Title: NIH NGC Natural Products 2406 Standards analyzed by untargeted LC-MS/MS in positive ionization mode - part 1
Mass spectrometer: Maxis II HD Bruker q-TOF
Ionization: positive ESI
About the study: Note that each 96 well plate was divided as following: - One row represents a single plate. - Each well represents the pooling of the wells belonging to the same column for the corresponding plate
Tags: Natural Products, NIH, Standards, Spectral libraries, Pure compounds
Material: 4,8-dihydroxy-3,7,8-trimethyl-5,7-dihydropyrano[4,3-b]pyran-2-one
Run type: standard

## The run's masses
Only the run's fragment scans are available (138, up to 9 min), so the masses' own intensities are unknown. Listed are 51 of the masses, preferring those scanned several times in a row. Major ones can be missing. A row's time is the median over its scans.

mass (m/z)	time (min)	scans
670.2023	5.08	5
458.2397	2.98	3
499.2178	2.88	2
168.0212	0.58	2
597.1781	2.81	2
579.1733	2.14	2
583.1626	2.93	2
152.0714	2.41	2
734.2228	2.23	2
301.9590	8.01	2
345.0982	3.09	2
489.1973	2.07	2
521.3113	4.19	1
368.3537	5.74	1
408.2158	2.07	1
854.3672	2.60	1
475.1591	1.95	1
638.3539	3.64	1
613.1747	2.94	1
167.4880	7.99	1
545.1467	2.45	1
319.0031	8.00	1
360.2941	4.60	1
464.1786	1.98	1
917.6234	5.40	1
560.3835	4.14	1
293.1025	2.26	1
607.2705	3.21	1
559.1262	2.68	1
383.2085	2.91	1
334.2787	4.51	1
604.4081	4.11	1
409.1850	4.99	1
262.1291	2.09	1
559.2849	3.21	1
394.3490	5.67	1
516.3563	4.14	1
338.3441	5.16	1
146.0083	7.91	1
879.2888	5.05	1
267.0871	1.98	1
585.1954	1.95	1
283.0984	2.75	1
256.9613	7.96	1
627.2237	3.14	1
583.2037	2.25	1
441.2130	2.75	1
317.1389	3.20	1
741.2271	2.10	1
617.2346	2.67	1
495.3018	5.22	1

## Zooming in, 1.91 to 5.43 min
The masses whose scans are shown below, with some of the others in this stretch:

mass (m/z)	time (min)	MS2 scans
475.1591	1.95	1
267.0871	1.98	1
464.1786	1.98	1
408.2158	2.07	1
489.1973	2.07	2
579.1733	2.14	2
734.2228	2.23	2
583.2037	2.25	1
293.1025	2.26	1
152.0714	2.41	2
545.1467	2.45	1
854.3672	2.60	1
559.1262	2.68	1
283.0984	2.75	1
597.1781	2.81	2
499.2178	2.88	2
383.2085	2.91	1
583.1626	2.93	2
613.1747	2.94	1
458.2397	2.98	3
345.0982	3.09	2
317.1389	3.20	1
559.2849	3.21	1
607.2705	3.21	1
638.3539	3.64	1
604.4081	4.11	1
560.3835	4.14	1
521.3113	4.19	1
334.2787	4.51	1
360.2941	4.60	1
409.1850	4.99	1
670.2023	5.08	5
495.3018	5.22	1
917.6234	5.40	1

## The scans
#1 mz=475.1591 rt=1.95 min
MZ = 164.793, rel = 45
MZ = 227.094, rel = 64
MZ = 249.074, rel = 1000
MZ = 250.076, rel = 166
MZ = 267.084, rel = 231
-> Ion formula probably C22H28NaO10+.
Fragment ions: 227.094: C11H15O5+

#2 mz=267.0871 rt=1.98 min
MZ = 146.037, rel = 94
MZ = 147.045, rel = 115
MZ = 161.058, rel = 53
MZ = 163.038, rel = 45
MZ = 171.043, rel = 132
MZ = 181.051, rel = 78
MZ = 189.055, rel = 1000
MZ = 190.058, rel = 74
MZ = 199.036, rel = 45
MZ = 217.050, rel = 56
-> Ion C13H15O6+, likely [M+H]+ of C13H14O6; structure open.
Fragment ions: 217.050: C12H9O4+ | 189.055: C11H9O3+ (loss of C2H6O3) | 181.051: C9H9O4+ (loss of C4H6O2) | 171.043: C11H7O2+ | 163.038: C9H7O3+ | 161.058: C10H9O2+ | 147.045: C9H7O2+
Possible structures for C13H14O6 [M+H]+ (probability): Ruakuric acid, COC1CC(C(=O)O)Oc2ccc(C(C)=O)c(O)c21 0.16 | not listed 0.84

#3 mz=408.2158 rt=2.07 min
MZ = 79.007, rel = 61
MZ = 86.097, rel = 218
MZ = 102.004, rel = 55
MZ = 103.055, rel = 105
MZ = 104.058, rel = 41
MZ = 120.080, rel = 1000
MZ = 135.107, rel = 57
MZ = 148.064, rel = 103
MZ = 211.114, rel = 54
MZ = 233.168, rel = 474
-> Ion C20H30N3O6+, likely [M+H]+ of C20H29N3O6; structure open. Likely class: Polypeptides.
Fragment ions: 233.168: C14H21N2O+ | 211.114: C15H15O+ | 120.080: C8H10N+ | 103.055: C8H7+ | 86.097: C5H12N+
Possible structures for C20H29N3O6 [M+H]+ (probability): Leu-Phe-Glu, CC(C)CC(N)C(=O)NC(Cc1ccccc1)C(=O)NC(CCC(=O)O)C(=O)O 0.28 | Ile-Phe-Glu, CCC(C)C(N)C(=O)NC(Cc1ccccc1)C(=O)NC(CCC(=O)O)C(=O)O 0.17 | not listed 0.55

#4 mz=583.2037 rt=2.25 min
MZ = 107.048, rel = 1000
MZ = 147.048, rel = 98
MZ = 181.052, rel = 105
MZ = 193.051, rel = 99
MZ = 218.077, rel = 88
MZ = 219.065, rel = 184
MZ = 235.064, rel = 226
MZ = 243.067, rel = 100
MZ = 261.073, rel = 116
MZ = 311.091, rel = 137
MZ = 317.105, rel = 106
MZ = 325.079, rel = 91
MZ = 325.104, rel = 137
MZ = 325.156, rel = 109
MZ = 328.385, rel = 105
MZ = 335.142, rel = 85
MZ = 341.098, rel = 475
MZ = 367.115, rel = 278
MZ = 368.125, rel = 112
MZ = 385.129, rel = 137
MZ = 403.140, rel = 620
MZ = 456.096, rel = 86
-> [M+H]+ of C27H34O14; a weak lead is naringin dihydrochalcone, CC1OC(OC2C(Oc3cc(O)c(C(=O)CCc4ccc(O)cc4)c(O)c3)OC(CO)C(O)C2O)C(O)C(O)C1O or something close to it.
Fragment ions: 403.140: C21H23O8+ | 385.129: C21H21O7+ | 341.098: C19H17O6+ | 325.156: C24H21O+ | 325.104: C19H17O5+ | 325.079: C11H17O11+ | 311.091: C18H15O5+ | 261.073: C14H13O5+ | 243.067: C14H11O4+ | 219.065: C12H11O4+ | 193.051: C10H9O4+ | 181.052: C9H9O4+ | 107.048: C7H7O+
Possible structures for C27H34O14 [M+H]+ (probability): naringin dihydrochalcone, CC1OC(OC2C(Oc3cc(O)c(C(=O)CCc4ccc(O)cc4)c(O)c3)OC(CO)C(O)C2O)C(O)C(O)C1O 0.28 | not listed 0.72

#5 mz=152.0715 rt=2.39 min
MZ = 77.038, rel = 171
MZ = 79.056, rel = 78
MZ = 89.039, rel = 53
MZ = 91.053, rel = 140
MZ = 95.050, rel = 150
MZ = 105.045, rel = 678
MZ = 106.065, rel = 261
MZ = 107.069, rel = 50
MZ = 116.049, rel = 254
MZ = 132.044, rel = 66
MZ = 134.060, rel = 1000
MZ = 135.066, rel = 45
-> Ion C8H10NO2+, likely [M+H]+ of C8H9NO2; structure open.
Fragment ions: 134.060: C8H8NO+ (loss of H2O) | 116.049: C8H6N+ (loss of 2 H2O) | 106.065: C7H8N+ (loss of CH2O2) | 95.050: C6H7O+ (loss of C2H3NO) | 91.053: C7H7+ (loss of CH3NO2) | 89.039: C7H5+ (loss of CH5NO2) | 79.056: C6H7+ (loss of C2H3NO2) | 77.038: C6H5+ (loss of C2H5NO2)
Possible structures for C8H9NO2 [M+H]+ (probability): N-Methylanthranilic Acid, CNc1ccccc1C(=O)O 0.30 | not listed 0.70

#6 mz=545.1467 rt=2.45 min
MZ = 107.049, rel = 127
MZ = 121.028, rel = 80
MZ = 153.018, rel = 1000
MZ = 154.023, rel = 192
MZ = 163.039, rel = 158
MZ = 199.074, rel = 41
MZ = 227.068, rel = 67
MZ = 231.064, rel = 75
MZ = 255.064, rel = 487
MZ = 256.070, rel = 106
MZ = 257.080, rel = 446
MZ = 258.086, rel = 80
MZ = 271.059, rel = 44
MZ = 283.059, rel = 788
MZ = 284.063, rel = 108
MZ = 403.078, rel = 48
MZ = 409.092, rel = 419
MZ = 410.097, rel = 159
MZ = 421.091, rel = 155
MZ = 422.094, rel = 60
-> Ion formula C30H25O10+; adduct and structure open.
Fragment ions: 421.091: C23H17O8+ | 409.092: C22H17O8+ | 403.078: C23H15O7+ | 283.059: C16H11O5+ | 271.059: C15H11O5+ | 257.080: C15H13O4+ | 255.064: C15H11O4+ | 231.064: C13H11O4+ | 227.068: C14H11O3+ | 199.074: C13H11O2+ | 163.039: C9H7O3+ | 153.018: C7H5O4+ | 121.028: C7H5O2+ | 107.049: C7H7O+

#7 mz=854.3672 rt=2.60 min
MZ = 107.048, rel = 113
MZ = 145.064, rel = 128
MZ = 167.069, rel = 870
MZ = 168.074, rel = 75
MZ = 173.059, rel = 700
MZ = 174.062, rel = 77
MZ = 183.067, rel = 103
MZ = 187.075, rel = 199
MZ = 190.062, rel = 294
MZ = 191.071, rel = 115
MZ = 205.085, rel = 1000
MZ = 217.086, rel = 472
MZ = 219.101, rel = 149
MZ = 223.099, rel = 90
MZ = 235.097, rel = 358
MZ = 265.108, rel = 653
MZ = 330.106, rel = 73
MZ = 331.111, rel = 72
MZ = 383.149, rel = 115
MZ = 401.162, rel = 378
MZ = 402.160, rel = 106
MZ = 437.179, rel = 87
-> Ion C44H56NO16+, likely [M+NH4]+ of C44H52O16; structure open.
Fragment ions: 383.149: C22H23O6+ | 331.111: C25H15O+ | 330.106: C10H20NO11+ | 265.108: C14H17O5+ | 235.097: C13H15O4+ | 219.101: C13H15O3+ | 217.086: C13H13O3+ | 205.085: C12H13O3+ | 191.071: C11H11O3+ | 187.075: C12H11O2+ | 183.067: C9H11O4+ | 173.059: C11H9O2+ | 167.069: C9H11O3+ | 145.064: C10H9O+ | 107.048: C7H7O+

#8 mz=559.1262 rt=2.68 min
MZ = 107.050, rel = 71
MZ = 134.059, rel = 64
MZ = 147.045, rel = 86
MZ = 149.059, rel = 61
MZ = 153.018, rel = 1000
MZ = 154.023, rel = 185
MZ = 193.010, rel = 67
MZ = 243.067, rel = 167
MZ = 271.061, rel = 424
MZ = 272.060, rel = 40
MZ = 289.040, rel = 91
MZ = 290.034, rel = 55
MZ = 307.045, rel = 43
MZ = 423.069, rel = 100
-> Ion C30H23O11+, likely [M+H]+ of C30H22O11; structure open.
Fragment ions: 307.045: C14H11O8+ | 271.061: C15H11O5+ | 243.067: C14H11O4+ | 153.018: C7H5O4+ | 149.059: C9H9O2+ | 147.045: C9H7O2+ | 107.050: C7H7O+

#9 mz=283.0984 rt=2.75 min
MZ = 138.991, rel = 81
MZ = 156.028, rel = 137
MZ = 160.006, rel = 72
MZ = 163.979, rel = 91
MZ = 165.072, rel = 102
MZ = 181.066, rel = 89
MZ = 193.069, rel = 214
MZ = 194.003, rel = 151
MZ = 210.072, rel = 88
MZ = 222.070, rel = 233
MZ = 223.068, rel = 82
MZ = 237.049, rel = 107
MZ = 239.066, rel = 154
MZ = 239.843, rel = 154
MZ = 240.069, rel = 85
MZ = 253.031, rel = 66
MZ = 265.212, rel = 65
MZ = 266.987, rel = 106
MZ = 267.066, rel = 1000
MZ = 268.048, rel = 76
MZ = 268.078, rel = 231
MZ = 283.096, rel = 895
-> Ion C17H15O4+, likely [M+H]+ of C17H14O4; structure open.

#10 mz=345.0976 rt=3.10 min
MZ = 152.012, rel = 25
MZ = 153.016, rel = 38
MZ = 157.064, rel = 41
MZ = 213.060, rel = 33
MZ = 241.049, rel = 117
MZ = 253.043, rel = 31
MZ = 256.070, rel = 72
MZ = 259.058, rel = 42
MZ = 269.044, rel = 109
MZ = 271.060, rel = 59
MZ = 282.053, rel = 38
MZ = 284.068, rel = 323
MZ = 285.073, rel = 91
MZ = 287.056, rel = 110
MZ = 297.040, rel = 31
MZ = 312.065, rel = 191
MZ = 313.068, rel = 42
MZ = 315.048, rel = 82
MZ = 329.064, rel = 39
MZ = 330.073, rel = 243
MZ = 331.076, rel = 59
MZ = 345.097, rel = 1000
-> Ion C18H17O7+, likely [M+H]+ of C18H16O7; structure open.
Fragment ions: 345.097: C18H17O7+ (precursor) | 329.064: C17H13O7+ (loss of CH4) | 315.048: C16H11O7+ (loss of C2H6) | 297.040: C16H9O6+ | 287.056: C15H11O6+ (loss of C3H6O) | 271.060: C15H11O5+ (loss of C3H6O2) | 269.044: C15H9O5+ (loss of C3H8O2) | 259.058: C14H11O5+ (loss of C4H6O2) | 241.049: C14H9O4+ | 157.064: C11H9O+
Possible structures for C18H16O7 [M+H]+ (probability): Cirsilineol, COc1cc(-c2cc(=O)c3c(O)c(OC)c(OC)cc3o2)ccc1O 0.50 | Eupatorin, COc1ccc(-c2cc(=O)c3c(O)c(OC)c(OC)cc3o2)cc1O 0.31 | not listed 0.19

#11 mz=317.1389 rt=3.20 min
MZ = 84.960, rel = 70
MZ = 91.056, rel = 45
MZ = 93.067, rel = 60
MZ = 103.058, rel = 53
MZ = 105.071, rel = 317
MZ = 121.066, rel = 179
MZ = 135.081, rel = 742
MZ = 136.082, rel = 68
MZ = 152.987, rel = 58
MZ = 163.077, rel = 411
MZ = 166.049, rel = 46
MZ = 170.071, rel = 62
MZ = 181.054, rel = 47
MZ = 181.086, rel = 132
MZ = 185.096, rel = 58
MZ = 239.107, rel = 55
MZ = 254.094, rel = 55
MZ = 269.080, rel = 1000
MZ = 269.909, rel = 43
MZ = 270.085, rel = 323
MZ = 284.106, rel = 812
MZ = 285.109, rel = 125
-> Ion formula probably C18H21O5+.
Fragment ions: 269.080: C16H13O4+ | 239.107: C16H15O2+ (loss of C2H6O3) | 185.096: C13H13O+ | 181.086: C10H13O3+ | 163.077: C10H11O2+ | 135.081: C9H11O+ | 121.066: C8H9O+ | 105.071: C8H9+ | 91.056: C7H7+

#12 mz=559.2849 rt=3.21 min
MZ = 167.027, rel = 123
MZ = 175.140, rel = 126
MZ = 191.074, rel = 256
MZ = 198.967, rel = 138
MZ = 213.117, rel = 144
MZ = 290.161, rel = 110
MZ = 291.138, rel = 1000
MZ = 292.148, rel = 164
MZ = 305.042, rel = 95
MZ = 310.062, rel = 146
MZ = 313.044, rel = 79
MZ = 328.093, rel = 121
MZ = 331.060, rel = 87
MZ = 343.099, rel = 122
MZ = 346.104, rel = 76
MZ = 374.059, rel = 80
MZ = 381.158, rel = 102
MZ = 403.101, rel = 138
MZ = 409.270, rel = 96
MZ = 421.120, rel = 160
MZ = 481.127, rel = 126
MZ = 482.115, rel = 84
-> Ion formula probably C36H40NaO4+. This ion alone may not settle the call.
Fragment ions: 343.099: C22H15O4+ | 313.044: C18H10NaO4+

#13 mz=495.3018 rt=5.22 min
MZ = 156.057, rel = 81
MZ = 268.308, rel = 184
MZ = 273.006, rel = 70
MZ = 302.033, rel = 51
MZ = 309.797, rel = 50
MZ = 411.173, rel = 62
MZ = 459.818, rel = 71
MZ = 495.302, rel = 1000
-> Ion formula probably C29H45NaO3P+. This ion alone may not settle the call.

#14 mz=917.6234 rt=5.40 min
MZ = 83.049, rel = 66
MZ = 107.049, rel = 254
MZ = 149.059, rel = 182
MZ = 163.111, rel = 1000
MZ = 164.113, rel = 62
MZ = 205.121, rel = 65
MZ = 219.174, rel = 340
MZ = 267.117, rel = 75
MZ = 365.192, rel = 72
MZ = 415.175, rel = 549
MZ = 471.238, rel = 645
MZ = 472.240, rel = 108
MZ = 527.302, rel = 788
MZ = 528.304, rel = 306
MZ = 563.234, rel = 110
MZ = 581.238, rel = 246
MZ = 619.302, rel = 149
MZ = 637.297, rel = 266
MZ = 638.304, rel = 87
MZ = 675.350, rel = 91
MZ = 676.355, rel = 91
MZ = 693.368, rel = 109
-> [M+H]+ of C56H84O10, probably CC(C)(C)c1cc(CCC(=O)OCC(CO)(COC(=O)CCc2cc(C(C)(C)C)c(O)c(C(C)(C)C)c2)COC(=O)CCc2cc(C(C)(C)C)c(O)c(C(C)(C)C)c2)cc(C(C)(C)C)c1O.
Fragment ions: 693.368: C40H53O10+ | 675.350: C40H51O9+ | 637.297: C36H45O10+ | 581.238: C32H37O10+ | 563.234: C32H35O9+ | 527.302: C31H43O7+ | 471.238: C27H35O7+ | 415.175: C23H27O7+ | 267.117: C21H15+ | 219.174: C15H23O+ (piece *Cc1cc(C(C)(C)C)c(O)c(C(C)(C)C)c1) | 205.121: C13H17O2+ | 163.111: C11H15O+ | 149.059: C9H9O2+ | 107.049: C7H7O+ hydroxybenzyl | 83.049: C5H7O+
Possible structures for C56H84O10 [M+H]+ (probability): CC(C)(C)c1cc(CCC(=O)OCC(CO)(COC(=O)CCc2cc(C(C)(C)C)c(O)c(C(C)(C)C)c2)COC(=O)CCc2cc(C(C)(C)C)c(O)c(C(C)(C)C)c2)cc(C(C)(C)C)c1O 0.73 | not listed 0.27

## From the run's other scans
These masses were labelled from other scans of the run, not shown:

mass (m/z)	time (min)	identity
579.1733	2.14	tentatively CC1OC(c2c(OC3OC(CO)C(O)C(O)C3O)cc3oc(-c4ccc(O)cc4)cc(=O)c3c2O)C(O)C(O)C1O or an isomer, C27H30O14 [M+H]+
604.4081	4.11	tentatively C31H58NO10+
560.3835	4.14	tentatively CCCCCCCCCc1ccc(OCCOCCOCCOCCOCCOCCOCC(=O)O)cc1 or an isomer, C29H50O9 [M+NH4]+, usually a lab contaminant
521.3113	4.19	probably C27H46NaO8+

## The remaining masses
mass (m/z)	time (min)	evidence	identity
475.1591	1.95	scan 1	tentatively C22H28NaO10+
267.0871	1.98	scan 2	probably C13H14O6 [M+H]+
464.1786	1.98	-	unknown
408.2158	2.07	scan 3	probably C20H29N3O6 [M+H]+
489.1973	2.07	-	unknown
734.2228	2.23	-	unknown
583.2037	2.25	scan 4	tentatively naringin dihydrochalcone or an isomer, C27H34O14 [M+H]+
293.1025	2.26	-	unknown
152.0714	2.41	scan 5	probably C8H9NO2 [M+H]+
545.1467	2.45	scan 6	C30H25O10+
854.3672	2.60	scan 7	probably C44H52O16 [M+NH4]+
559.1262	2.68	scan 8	probably C30H22O11 [M+H]+
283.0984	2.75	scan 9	probably C17H14O4 [M+H]+
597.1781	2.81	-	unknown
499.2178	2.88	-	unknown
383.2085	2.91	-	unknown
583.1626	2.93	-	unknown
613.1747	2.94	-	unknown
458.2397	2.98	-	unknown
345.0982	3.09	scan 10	probably C18H16O7 [M+H]+
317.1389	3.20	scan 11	tentatively C18H21O5+
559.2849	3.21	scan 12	tentatively C36H40NaO4+
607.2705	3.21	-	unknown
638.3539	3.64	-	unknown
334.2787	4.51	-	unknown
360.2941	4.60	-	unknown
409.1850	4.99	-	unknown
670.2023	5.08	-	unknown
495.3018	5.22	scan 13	tentatively C29H45NaO3P+
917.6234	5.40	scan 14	likely CC(C)(C)c1cc(CCC(=O)OCC(CO)(COC(=O)CCc2cc(C(C)(C)C)c(O)c(C(C)(C)C)c2)COC(=O)CCc2cc(C(C)(C)C)c(O)c(C(C)(C)C)c2)cc(C(C)(C)C)c1O, C56H84O10 [M+H]+, usually a lab contaminant